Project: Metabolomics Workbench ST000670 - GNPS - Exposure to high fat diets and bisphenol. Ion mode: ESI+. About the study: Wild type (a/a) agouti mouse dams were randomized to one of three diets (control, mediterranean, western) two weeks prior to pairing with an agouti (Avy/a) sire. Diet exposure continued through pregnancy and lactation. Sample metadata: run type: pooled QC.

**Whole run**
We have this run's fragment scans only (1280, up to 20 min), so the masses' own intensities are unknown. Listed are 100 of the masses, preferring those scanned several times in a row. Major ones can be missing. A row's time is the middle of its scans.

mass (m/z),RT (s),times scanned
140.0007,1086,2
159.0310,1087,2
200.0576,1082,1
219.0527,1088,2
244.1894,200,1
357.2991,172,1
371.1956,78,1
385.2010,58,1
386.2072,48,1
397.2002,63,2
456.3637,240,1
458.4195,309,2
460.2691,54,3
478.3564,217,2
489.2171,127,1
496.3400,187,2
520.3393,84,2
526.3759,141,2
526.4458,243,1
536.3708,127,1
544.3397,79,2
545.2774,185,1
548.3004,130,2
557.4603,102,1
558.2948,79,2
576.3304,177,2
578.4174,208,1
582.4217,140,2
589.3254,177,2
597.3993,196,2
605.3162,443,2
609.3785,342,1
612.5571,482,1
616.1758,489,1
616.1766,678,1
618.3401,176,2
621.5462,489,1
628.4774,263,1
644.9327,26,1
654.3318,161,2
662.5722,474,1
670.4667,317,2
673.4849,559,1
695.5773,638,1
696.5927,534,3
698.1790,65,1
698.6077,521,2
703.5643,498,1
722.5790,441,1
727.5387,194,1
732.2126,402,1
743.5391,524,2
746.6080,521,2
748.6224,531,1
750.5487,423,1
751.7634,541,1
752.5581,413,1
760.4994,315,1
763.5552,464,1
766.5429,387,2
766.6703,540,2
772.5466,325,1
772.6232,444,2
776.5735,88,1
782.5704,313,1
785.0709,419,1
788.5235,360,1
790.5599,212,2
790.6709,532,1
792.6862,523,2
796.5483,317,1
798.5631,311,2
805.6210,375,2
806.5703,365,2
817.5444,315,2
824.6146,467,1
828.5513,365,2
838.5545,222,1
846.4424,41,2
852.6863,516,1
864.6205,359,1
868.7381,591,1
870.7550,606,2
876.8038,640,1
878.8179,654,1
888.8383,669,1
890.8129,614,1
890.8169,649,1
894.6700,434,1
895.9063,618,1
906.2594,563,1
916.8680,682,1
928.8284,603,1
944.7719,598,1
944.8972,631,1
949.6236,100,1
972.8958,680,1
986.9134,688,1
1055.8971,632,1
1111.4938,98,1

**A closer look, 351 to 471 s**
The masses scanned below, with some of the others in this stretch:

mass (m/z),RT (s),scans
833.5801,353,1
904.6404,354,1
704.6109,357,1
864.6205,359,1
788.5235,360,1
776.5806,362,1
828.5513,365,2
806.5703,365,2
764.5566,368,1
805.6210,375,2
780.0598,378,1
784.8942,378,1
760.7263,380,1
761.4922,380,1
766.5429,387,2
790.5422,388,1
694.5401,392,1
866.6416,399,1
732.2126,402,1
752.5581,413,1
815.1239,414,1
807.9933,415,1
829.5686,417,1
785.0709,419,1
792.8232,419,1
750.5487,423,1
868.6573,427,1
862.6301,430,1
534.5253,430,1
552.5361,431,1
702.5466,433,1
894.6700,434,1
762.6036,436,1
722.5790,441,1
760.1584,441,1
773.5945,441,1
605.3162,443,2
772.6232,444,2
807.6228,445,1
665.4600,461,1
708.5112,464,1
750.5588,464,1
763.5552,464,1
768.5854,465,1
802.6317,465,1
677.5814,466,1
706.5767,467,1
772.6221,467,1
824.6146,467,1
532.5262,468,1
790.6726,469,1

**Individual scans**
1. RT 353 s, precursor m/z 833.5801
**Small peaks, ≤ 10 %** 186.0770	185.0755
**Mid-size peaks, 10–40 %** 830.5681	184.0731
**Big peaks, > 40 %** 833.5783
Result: Best ion formula, uncertain: C47H82N2O8P+. Another ion of the same compound would help confirm this.

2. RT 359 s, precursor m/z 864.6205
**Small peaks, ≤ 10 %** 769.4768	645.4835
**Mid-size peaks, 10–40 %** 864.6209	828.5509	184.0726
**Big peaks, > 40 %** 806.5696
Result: Best ion formula, uncertain: C46H88NO13+. What was isolated is the M+2 isotope of that ion.

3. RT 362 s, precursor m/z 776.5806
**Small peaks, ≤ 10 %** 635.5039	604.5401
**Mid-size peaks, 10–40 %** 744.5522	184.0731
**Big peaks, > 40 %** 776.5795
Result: Best ion formula, uncertain: C42H83NO9P+. Class: Glycerophospholipids. This scan alone may not settle the call.
Peak formulas, by exact mass:
776.5795 C42H83NO9P+ (precursor)
744.5522 C41H79NO8P+ (loss of CH4O)
184.0731 C5H15NO4P+

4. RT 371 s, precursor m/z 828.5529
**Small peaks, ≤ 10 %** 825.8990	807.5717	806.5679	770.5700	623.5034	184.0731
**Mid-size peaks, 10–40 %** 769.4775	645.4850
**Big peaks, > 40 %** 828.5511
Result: Ion C46H80NNaO8P+, likely [M+Na]+ of C46H80NO8P; structure open. Class: Glycerophospholipids.
Peak formulas, by exact mass:
828.5511 C46H80NNaO8P+ (precursor)
769.4775 C43H71NaO8P+ (loss of C3H9N)

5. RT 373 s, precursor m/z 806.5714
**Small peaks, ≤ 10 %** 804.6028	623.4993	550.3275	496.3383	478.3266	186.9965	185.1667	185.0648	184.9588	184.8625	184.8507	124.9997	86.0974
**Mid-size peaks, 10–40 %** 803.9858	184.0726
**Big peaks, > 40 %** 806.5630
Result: Elutes with scan 4, and the two masses fit one molecule, C46H80NO8P, as [M+Na]+ there and [M+H]+ here. PC 38:6, C46H80NO8P, [M+H]+; phosphatidylcholine by its class-specific fragments.
Peak formulas, by exact mass:
806.5630 C46H81NO8P+ (precursor)
496.3383 C24H51NO7P+
184.0726 C5H15NO4P+
124.9997 C2H6O4P+
86.0974 C5H12N+

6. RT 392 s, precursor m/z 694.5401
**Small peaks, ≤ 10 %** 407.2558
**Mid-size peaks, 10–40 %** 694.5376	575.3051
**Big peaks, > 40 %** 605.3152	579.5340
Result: Best ion formula, uncertain: C37H77NO8P+.

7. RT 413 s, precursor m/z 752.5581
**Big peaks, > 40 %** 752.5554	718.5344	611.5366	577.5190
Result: Best ion formula, uncertain: C43H79NO7P+. Class: Glycerophospholipids.
Peak formulas, by exact mass:
752.5554 C43H79NO7P+ (precursor)
718.5344 C43H75O6P+•
611.5366 C41H71O3+ (loss of C2H8NO4P)
577.5190 C37H69O4+ (loss of C6H10NO3P)

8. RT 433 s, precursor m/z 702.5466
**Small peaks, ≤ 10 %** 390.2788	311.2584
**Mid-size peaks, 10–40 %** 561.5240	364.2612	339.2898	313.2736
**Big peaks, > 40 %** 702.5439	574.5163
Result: Ion formula C39H77NO7P+; adduct and structure open.

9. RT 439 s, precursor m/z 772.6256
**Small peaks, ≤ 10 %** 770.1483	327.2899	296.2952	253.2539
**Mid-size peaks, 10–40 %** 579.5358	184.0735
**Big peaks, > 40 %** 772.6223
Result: Level 3: PC O-36:2 | C44H86NO7P | [M+H]+.
Peak formulas, by exact mass:
772.6223 C44H87NO7P+ (precursor)
579.5358 C37H71O4+ (loss of C7H16NO3P)
184.0735 C5H15NO4P+

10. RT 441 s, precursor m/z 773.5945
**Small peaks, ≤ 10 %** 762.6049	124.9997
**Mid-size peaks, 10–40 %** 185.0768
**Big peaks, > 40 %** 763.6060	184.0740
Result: Tentatively the lipid SM 41:6;O2 (C46H83N2O6P, [M+H-H2O]+).
Peak formulas, by exact mass:
184.0740 C5H15NO4P+

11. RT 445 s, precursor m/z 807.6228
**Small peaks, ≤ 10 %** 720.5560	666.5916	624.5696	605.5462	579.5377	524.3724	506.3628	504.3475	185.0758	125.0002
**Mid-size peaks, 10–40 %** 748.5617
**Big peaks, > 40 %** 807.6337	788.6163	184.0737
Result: Likely the lipid PS O-37:1 (C43H84NO9P, [M+NH4]+).
Peak formulas, by exact mass:
624.5696 C42H74NO2+
524.3724 C26H55NO7P+
504.3475 C26H51NO6P+
184.0737 C5H15NO4P+
125.0002 C2H6O4P+

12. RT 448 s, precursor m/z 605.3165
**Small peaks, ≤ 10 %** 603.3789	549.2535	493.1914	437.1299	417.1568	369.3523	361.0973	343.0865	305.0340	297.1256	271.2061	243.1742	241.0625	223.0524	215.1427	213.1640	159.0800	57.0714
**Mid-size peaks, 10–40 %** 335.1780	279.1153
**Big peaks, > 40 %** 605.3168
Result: C33H50O6P2, seen as [M+H]+. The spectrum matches Bis (2,4-di-tert-butylphenyl) pentaerythritol diphosphite, CC(C)(C)c1ccc(OP2OCC3(CO2)COP(Oc2ccc(C(C)(C)C)cc2C(C)(C)C)OC3)c(C(C)(C)C)c1 (MSI level 2).
Peak formulas, by exact mass:
605.3168 C33H51O6P2+ (precursor)
335.1780 C19H28O3P+
271.2061 C19H27O+
243.1742 C17H23O+
223.0524 C11H12O3P+
215.1427 C15H19O+
213.1640 C16H21+
159.0800 C11H11O+

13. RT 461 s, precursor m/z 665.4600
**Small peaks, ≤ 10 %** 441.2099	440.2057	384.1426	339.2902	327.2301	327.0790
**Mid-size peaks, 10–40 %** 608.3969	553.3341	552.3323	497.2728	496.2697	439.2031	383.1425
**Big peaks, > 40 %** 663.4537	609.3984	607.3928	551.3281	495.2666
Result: [M+H]+ of C42H63O4P; best candidate, uncertain: Tris(2,4-di-tert-butylphenyl)phosphate, CC(C)(C)c1ccc(OP(=O)(Oc2ccc(C(C)(C)C)cc2C(C)(C)C)Oc2ccc(C(C)(C)C)cc2C(C)(C)C)c(C(C)(C)C)c1. What was isolated is the M+2 isotope of that ion.

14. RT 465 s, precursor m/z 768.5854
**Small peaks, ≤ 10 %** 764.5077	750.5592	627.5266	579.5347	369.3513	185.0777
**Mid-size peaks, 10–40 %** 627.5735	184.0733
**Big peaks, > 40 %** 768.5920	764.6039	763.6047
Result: Best ion formula, uncertain: C44H83NO7P+. This scan alone may not settle the call. Some main peaks are unassigned, so the spectrum may be mixed.

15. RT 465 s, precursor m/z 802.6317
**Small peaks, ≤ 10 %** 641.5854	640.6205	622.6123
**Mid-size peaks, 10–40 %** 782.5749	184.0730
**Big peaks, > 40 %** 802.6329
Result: Fragments are those of a phosphatidylcholine. Mass fits PC 37:1, C45H88NO8P, as [M+H]+.
Peak formulas, by exact mass:
802.6329 C45H89NO8P+ (precursor)
641.5854 C43H77O3+
640.6205 C40H82NO4+ (loss of C5H7O4P)
622.6123 C40H80NO3+ (loss of C5H9O5P)
184.0730 C5H15NO4P+

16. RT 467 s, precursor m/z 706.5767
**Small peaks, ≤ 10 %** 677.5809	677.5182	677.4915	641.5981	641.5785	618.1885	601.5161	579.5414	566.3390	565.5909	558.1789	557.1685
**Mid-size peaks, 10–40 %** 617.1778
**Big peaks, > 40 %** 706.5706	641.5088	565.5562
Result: Ion formula C39H81NO7P+; adduct and structure open.

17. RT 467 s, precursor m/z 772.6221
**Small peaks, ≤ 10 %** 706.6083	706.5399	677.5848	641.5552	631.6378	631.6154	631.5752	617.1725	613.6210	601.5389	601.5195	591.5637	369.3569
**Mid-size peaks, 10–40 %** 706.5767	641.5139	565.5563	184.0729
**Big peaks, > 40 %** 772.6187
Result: Level 3: PC O-36:2 | C44H86NO7P | [M+H]+.
Peak formulas, by exact mass:
772.6187 C44H87NO7P+ (precursor)
706.6083 C40H85NO6P+ (loss of C4H2O)
706.5767 C39H81NO7P+ (loss of C5H6)
677.5848 C39H82O6P+ (loss of C5H5NO)
631.6154 C39H84O3P+ (loss of C5H3NO4)
565.5563 C37H73O3+
184.0729 C5H15NO4P+

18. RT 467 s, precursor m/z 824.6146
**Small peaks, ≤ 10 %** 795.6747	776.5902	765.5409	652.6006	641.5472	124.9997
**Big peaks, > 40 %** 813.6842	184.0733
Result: Comes out with scan 15, and together they fit one molecule, C45H88NO8P, as [M+H]+ there and [M+Na]+ here. From this scan alone: Best ion formula, uncertain: C47H87NO8P+.
Peak formulas, by exact mass:
184.0733 C5H15NO4P+

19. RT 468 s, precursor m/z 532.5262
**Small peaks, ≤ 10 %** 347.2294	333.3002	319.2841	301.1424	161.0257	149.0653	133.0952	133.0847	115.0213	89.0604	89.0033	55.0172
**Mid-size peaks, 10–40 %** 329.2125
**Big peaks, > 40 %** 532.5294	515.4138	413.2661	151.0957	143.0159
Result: Small ions: 89.0604 C4H9O2+, 55.0172 C3H3O+.

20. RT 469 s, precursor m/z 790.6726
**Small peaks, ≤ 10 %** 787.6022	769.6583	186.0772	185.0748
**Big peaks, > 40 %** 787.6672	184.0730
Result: Lipid: PC O-37:0 (C45H92NO7P, [M+H]+). Sum composition; the individual chains are not resolved.
Peak formulas, by exact mass:
184.0730 C5H15NO4P+

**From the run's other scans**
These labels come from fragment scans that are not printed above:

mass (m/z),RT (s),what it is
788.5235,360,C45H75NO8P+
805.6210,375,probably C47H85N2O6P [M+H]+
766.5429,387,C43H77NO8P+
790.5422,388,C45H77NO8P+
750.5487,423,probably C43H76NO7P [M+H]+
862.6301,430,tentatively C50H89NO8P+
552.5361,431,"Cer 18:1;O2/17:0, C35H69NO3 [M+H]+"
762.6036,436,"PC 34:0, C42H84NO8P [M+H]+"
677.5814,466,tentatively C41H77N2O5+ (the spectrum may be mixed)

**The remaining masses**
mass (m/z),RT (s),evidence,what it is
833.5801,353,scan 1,tentatively C47H82N2O8P+
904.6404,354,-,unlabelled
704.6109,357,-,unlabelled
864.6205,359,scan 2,perhaps an isotope peak of C46H88NO13+
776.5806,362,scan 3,tentatively C42H83NO9P+
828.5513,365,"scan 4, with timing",probably [M+Na]+ of the molecule that gives 806.5703 (PC 38:6)
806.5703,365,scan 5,"PC 38:6, C46H80NO8P [M+H]+"
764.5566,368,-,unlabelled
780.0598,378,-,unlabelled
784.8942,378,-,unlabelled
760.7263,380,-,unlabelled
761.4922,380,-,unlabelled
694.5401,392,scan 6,tentatively C37H77NO8P+
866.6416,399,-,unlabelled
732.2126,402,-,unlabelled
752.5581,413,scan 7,tentatively C43H79NO7P+
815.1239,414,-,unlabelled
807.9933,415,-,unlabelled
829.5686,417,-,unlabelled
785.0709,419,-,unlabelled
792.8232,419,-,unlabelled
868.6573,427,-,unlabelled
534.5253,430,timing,probably [M+H-H2O]+ of the molecule that gives 552.5361 (Cer 18:1;O2/17:0)
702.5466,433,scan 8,probably C39H77NO7P+
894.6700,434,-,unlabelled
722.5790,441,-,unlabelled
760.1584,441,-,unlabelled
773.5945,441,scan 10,"tentatively SM 41:6;O2, C46H83N2O6P [M+H-H2O]+"
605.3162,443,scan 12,"putatively Bis (2,4-di-tert-butylphenyl) pentaerythritol diphosphite, C33H50O6P2 [M+H]+, usually a lab contaminant"
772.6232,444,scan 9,"PC O-36:2, C44H86NO7P [M+H]+"
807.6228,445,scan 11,"likely PS O-37:1, C43H84NO9P [M+NH4]+"
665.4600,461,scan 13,perhaps an isotope peak of C42H64O4P+
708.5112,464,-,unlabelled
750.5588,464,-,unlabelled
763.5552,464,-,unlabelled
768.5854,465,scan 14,tentatively C44H83NO7P+ (the spectrum may be mixed)
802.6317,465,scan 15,"PC 37:1, C45H88NO8P [M+H]+"
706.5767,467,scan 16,probably C39H81NO7P+
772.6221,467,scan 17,"PC O-36:2, C44H86NO7P [M+H]+"
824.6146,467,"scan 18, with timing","tentatively C47H87NO8P+, though it may just be [M+Na]+ of the molecule that gives 802.6317 (PC 37:1)"
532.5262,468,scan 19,unlabelled
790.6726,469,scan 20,"PC O-37:0, C45H92NO7P [M+H]+"

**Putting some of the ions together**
- At 365 s, 2 masses probably come from one molecule, PC 38:6 (C46H80NO8P): 806.5703 [M+H]+ and 828.5513 [M+Na]+.
- At 431 s, 2 masses probably come from one molecule, Cer 18:1;O2/17:0 (C35H69NO3): 552.5361 [M+H]+ and 534.5253 [M+H-H2O]+.